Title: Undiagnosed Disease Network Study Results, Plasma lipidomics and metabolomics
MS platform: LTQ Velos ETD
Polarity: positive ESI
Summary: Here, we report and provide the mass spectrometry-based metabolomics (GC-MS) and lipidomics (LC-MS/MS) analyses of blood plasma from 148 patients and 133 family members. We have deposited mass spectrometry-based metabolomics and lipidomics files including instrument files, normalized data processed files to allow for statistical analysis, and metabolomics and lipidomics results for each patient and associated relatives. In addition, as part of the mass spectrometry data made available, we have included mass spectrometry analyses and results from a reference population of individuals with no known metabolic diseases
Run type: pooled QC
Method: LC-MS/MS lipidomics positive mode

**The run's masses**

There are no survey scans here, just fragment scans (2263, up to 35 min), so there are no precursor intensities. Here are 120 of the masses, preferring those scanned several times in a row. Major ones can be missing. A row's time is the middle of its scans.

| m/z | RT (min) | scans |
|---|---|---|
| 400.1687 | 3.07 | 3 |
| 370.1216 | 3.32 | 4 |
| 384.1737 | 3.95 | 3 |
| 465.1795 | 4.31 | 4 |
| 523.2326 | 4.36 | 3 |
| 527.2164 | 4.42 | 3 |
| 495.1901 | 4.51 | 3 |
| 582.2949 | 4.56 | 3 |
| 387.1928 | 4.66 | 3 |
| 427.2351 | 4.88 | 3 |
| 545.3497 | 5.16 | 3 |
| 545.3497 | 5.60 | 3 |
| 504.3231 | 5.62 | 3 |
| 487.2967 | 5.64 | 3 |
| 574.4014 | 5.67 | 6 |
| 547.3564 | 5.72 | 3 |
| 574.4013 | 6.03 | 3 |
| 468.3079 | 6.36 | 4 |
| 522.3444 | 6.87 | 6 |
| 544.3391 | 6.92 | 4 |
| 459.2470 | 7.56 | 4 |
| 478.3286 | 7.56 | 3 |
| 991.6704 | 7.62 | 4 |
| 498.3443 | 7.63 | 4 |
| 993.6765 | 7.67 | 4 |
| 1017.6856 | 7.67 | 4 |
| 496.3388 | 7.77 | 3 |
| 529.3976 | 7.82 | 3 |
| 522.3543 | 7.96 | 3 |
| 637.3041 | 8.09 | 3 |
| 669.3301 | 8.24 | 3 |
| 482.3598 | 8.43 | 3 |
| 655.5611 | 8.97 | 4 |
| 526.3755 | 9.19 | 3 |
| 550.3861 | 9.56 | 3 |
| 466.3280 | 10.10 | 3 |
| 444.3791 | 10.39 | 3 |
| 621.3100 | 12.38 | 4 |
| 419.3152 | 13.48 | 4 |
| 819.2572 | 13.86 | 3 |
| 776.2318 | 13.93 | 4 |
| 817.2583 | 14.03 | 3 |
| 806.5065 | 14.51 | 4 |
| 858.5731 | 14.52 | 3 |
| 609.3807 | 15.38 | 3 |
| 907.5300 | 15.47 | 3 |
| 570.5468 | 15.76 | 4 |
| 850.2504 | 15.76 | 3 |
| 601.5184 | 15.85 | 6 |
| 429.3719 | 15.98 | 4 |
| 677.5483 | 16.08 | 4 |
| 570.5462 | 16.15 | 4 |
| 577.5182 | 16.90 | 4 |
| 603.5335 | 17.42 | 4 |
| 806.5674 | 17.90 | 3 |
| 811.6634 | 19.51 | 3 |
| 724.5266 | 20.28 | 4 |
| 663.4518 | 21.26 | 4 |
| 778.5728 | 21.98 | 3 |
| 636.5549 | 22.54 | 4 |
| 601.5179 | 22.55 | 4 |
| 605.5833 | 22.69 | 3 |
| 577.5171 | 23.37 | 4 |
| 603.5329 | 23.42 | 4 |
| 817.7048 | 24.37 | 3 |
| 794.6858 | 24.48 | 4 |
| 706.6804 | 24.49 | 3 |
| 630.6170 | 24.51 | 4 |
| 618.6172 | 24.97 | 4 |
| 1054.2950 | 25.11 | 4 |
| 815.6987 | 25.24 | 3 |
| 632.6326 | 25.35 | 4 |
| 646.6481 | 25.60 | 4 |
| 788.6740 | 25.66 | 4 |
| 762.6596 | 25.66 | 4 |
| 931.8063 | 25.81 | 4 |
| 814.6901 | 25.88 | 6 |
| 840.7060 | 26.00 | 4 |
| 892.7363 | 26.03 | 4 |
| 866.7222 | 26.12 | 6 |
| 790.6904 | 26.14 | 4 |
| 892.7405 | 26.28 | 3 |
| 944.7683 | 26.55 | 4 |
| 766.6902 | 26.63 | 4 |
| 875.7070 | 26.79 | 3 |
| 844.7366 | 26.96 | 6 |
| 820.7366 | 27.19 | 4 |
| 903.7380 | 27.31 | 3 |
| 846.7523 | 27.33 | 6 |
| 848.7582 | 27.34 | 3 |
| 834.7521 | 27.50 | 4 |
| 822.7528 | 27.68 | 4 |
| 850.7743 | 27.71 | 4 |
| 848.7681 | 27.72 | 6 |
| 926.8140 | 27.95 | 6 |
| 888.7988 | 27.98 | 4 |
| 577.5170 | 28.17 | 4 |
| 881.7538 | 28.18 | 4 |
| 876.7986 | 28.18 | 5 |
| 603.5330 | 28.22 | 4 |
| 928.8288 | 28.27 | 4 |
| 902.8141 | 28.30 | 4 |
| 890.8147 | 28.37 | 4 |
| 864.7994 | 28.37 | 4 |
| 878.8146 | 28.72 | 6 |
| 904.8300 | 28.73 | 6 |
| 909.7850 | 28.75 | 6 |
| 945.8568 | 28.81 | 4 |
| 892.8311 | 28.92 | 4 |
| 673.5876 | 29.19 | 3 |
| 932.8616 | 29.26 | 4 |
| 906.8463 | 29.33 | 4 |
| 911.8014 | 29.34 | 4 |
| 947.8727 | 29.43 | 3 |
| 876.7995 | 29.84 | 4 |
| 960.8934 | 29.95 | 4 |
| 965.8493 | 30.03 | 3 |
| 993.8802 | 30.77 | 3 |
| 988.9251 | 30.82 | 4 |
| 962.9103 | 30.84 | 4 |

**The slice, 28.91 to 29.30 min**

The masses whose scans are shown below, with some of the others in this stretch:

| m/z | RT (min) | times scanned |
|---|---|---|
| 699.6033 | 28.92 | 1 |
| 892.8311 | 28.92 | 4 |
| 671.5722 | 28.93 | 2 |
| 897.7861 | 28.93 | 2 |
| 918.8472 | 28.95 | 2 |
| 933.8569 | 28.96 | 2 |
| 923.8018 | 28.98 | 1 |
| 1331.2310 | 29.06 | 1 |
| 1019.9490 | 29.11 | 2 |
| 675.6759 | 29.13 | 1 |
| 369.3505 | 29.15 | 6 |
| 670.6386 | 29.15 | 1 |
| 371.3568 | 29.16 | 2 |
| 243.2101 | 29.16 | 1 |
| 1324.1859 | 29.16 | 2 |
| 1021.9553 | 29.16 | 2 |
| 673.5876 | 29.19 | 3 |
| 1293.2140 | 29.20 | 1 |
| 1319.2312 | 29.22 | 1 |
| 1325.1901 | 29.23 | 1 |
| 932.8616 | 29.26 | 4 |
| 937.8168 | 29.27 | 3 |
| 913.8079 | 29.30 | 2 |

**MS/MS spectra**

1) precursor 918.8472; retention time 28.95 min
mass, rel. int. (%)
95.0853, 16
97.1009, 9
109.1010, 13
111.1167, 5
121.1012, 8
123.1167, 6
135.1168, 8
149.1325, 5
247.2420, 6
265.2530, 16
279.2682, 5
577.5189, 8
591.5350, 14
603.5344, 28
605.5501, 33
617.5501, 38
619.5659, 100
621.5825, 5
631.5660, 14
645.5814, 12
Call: triacylglycerol; TG 55:2; C58H108O6; [M+NH4]+.
Annotated peaks: 95.0853 C7H11+ | 97.1009 C7H13+ | 109.1010 C8H13+ | 111.1167 C8H15+ | 121.1012 C9H13+ | 123.1167 C9H15+ | 135.1168 C10H15+ | 149.1325 C11H17+ | 247.2420 C18H31+ | 265.2530 C18H33O+ | 279.2682 C19H35O+ | 577.5189 C37H69O4+ | 591.5350 C38H71O4+ | 603.5344 C39H71O4+ | 605.5501 C39H73O4+ | 617.5501 C40H73O4+ | 619.5659 C40H75O4+ | 621.5825 C40H77O4+ | 631.5660 C41H75O4+ | 645.5814 C42H77O4+

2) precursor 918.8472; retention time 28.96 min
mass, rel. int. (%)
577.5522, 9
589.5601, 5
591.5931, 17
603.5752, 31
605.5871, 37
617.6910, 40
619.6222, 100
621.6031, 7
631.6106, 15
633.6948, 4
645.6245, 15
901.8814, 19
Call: Best ion formula, uncertain: C58H112NO6+.

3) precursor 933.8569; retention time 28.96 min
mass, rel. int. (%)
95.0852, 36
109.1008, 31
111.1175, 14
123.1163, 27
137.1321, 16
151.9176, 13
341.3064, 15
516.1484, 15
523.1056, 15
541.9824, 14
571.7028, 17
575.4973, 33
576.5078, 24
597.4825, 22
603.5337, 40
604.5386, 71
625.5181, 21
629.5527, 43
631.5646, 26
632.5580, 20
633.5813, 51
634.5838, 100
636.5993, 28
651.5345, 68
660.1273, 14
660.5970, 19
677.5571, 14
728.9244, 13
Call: Best ion formula, uncertain: C58H113N2O6+. Confidence 0.79.
Annotated peaks: 95.0852 C7H11+ | 109.1008 C8H13+ | 111.1175 C8H15+ | 123.1163 C9H15+ | 137.1321 C10H17+ | 341.3064 C21H41O3+ | 575.4973 C32H67N2O6+ | 597.4825 C34H65N2O6+ | 603.5337 C39H71O4+ | 631.5646 C41H75O4+ | 632.5580 C40H74NO4+ | 633.5813 C41H77O4+ | 677.5571 C41H75NO6+•

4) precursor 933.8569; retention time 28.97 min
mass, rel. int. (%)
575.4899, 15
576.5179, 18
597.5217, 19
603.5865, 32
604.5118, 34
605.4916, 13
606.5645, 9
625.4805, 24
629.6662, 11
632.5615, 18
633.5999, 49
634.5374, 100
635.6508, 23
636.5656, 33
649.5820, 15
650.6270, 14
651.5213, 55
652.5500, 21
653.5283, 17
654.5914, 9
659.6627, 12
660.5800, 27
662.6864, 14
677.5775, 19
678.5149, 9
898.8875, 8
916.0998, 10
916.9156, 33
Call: Best ion formula, uncertain: C58H113N2O6+. This scan alone may not settle the call.

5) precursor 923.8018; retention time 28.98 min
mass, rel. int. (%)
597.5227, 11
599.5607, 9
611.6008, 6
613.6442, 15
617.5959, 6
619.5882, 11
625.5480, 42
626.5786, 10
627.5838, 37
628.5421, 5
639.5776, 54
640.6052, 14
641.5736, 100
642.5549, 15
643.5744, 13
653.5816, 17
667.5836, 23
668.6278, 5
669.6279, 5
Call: Appears at about the same time as scan 1, and the two masses fit one molecule, C58H108O6, as [M+NH4]+ there and [M+Na]+ here. So this ion is probably C58H108NaO6+.

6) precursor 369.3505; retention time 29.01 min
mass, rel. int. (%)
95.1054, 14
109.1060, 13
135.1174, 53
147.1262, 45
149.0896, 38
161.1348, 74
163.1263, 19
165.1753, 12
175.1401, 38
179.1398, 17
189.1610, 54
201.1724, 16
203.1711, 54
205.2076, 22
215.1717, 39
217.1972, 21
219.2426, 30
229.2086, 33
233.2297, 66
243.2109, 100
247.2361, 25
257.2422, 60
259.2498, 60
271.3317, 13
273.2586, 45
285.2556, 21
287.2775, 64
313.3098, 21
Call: Best ion formula, uncertain: C27H45+. Much of the strong signal is not assigned to this ion.

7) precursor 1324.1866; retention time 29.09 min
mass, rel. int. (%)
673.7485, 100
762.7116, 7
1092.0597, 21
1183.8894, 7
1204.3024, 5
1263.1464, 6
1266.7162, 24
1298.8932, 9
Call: Best ion formula, uncertain: C90H156NaO4+. Another ion of the same compound would help confirm this. Much of the strong signal is not assigned to this ion.

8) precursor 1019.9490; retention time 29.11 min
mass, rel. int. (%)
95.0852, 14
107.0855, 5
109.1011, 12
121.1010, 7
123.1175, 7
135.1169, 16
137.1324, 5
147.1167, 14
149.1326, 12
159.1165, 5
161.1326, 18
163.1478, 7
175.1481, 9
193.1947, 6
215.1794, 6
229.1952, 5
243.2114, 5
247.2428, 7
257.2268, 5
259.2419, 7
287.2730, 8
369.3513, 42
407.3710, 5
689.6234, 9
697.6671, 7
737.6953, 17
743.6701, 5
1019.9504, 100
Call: C72H123O2+; most likely C72H122O2 as [M+H]+. No structure assigned. This scan alone may not settle the call. Confidence 0.70.
Annotated peaks: 95.0852 C7H11+ | 107.0855 C8H11+ | 109.1011 C8H13+ | 121.1010 C9H13+ | 123.1175 C9H15+ | 135.1169 C10H15+ | 137.1324 C10H17+ | 147.1167 C11H15+ | 149.1326 C11H17+ | 159.1165 C12H15+ | 161.1326 C12H17+ | 163.1478 C12H19+ | 175.1481 C13H19+ | 193.1947 C14H25+ | 215.1794 C16H23+ | 229.1952 C17H25+ | 243.2114 C18H27+ | 247.2428 C18H31+ | 257.2268 C19H29+ | 259.2419 C19H31+ | 287.2730 C21H35+ | 369.3513 C27H45+ | 689.6234 C48H81O2+ | 697.6671 C51H85+ | 737.6953 C54H89+ | 743.6701 C52H87O2+ | 1019.9504 C72H123O2+ (precursor)
Possible structures for C72H122O2 [M+H]+ (probability): CC(C)CCCC(C)C1CCC2C3CC=C4CC(CCCCCCCCC=CCCCCCCCC(=O)OC5CCC6(C)C(=CCC7C6CCC6(C)C(C(C)CCCC(C)C)CCC76)C5)CCC4(C)C3CCC12C 0.25 | something else 0.75

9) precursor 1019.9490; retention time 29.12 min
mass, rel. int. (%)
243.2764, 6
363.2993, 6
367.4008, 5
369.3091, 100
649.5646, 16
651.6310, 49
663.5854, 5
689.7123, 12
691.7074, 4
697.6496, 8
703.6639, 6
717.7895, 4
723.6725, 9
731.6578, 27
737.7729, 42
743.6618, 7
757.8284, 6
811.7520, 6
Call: Best ion formula, uncertain: C72H123O2+. This scan alone may not settle the call. Much of the strong signal is not assigned to this ion.

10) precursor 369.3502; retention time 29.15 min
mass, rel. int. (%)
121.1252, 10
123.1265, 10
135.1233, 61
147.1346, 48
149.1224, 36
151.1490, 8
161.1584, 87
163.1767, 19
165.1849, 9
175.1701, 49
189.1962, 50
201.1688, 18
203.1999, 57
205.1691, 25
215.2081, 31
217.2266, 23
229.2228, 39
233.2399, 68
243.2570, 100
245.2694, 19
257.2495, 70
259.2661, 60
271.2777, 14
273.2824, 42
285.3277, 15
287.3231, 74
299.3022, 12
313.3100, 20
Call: Best ion formula, uncertain: C27H45+. This scan alone may not settle the call. Much of the strong signal is not assigned to this ion.

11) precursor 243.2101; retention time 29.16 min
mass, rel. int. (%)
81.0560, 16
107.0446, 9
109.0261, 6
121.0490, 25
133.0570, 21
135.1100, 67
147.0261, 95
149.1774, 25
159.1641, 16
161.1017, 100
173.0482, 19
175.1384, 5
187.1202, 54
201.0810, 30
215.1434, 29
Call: Ion formula C18H27+; adduct and structure open. This scan alone may not settle the call. Much of the strong signal is not assigned to this ion.

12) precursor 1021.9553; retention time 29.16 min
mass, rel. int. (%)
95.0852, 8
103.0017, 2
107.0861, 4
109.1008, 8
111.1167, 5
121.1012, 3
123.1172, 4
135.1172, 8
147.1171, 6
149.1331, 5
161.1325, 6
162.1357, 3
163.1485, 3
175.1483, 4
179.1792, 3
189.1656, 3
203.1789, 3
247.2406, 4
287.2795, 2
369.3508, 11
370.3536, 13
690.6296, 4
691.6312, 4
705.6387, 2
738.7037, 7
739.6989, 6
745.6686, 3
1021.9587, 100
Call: Best ion formula, uncertain: C72H123O2+. What was isolated is the M+2 isotope of that ion. Confidence 0.56.

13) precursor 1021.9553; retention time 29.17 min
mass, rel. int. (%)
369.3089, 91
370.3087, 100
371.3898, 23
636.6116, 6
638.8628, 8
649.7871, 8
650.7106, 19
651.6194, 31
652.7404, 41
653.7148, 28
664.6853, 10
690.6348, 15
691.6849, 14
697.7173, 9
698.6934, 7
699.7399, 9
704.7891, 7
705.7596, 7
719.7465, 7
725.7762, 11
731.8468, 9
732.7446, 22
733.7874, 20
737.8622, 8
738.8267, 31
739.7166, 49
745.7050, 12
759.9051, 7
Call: Best ion formula, uncertain: C72H123O2+. What was isolated is the M+2 isotope of that ion.

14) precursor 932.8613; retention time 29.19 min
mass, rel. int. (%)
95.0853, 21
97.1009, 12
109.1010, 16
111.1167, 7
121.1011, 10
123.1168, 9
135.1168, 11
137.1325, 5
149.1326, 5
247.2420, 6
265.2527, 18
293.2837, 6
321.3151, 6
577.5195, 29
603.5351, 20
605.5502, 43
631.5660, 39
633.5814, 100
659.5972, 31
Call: triacylglycerol; TG 56:2; C59H110O6; [M+NH4]+.
Annotated peaks: 95.0853 C7H11+ | 97.1009 C7H13+ | 109.1010 C8H13+ | 111.1167 C8H15+ | 121.1011 C9H13+ | 123.1168 C9H15+ | 135.1168 C10H15+ | 137.1325 C10H17+ | 149.1326 C11H17+ | 247.2420 C18H31+ | 265.2527 C18H33O+ | 293.2837 C20H37O+ | 321.3151 C22H41O+ | 577.5195 C37H69O4+ | 603.5351 C39H71O4+ | 605.5502 C39H73O4+ | 631.5660 C41H75O4+ | 633.5814 C41H77O4+ | 659.5972 C43H79O4+

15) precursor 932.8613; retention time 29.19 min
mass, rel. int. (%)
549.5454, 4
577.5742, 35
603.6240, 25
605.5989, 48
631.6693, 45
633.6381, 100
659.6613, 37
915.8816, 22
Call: Ion formula C59H114NO6+; adduct and structure open. This scan alone may not settle the call.

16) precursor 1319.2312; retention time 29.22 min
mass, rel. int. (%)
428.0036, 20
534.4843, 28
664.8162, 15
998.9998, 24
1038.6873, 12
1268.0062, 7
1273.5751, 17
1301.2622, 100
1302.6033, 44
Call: Best ion formula, uncertain: C90H160NO4+. Another ion of the same compound would help confirm this.

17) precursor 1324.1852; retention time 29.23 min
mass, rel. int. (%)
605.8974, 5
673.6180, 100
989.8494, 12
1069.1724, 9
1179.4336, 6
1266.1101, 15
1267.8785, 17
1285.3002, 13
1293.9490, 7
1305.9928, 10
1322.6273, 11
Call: Best ion formula, uncertain: C90H156NaO4+. Another ion of the same compound would help confirm this. Much of the strong signal is not assigned to this ion.

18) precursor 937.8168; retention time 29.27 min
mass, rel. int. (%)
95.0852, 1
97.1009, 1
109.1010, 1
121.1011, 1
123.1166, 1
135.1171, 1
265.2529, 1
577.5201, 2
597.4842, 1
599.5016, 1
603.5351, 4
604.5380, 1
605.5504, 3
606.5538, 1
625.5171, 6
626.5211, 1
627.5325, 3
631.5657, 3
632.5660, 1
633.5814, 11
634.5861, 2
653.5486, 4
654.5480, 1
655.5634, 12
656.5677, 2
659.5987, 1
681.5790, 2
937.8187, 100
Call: Elutes with scan 14, and the two masses fit one molecule, C59H110O6, as [M+NH4]+ there and [M+Na]+ here. So this ion is probably C59H110NaO6+.
Annotated peaks: 95.0852 C7H11+ | 97.1009 C7H13+ | 109.1010 C8H13+ | 121.1011 C9H13+ | 123.1166 C9H15+ | 135.1171 C10H15+ | 265.2529 C18H33O+ | 577.5201 C37H69O4+ | 597.4842 C37H66NaO4+ | 603.5351 C39H71O4+ | 625.5171 C39H70NaO4+ | 653.5486 C41H74NaO4+ | 659.5987 C43H79O4+ | 681.5790 C43H78NaO4+ | 937.8187 C59H110NaO6+ (precursor)

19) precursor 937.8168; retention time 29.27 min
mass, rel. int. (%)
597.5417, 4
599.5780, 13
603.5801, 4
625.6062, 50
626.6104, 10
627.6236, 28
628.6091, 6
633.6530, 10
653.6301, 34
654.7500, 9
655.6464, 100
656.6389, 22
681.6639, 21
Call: Elutes with scan 14, and together they fit one molecule, C59H110O6, as [M+NH4]+ there and [M+Na]+ here. So this ion is probably C59H110NaO6+.

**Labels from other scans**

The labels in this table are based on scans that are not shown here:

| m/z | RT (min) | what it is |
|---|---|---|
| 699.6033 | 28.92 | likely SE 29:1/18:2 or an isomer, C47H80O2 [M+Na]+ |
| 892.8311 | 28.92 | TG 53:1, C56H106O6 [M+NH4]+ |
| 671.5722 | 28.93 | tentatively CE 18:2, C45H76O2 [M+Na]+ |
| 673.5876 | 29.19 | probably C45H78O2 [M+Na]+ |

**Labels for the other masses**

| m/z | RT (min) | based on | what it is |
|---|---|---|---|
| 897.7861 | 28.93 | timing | probably [M+Na]+ of the molecule that gives 892.8311 (TG 53:1) |
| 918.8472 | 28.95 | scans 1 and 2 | TG 55:2, C58H108O6 [M+NH4]+ |
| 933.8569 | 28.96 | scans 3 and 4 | tentatively C58H113N2O6+ |
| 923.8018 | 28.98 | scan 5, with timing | probably [M+Na]+ of the molecule that gives 918.8472 (TG 55:2) |
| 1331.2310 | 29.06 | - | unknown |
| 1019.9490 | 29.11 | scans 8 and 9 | probably C72H122O2 [M+H]+ |
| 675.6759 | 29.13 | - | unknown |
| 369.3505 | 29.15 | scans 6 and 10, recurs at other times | tentatively C27H45+ (the spectrum may be mixed) (perhaps background, or a peak's tail) |
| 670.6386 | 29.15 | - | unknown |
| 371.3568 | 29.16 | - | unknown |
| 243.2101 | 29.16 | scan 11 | probably C18H27+ (the spectrum may be mixed) |
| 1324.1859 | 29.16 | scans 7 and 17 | tentatively C90H156NaO4+ (the spectrum may be mixed) |
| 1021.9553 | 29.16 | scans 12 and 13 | perhaps an isotope peak of C72H123O2+ |
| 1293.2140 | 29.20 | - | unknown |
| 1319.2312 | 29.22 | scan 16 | tentatively C90H160NO4+ |
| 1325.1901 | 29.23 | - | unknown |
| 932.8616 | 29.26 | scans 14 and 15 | TG 56:2, C59H110O6 [M+NH4]+ |
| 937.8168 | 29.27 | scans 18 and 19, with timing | probably [M+Na]+ of the molecule that gives 932.8616 (TG 56:2) |
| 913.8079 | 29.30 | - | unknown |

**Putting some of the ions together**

- At 28.92 min, 2 masses probably come from one molecule, TG 53:1 (C56H106O6): 892.8311 [M+NH4]+ and 897.7861 [M+Na]+.
- At 28.95 min, 2 masses probably come from one molecule, TG 55:2 (C58H108O6): 918.8472 [M+NH4]+ and 923.8018 [M+Na]+.
- At 29.26 min, 2 masses probably come from one molecule, TG 56:2 (C59H110O6): 932.8616 [M+NH4]+ and 937.8168 [M+Na]+.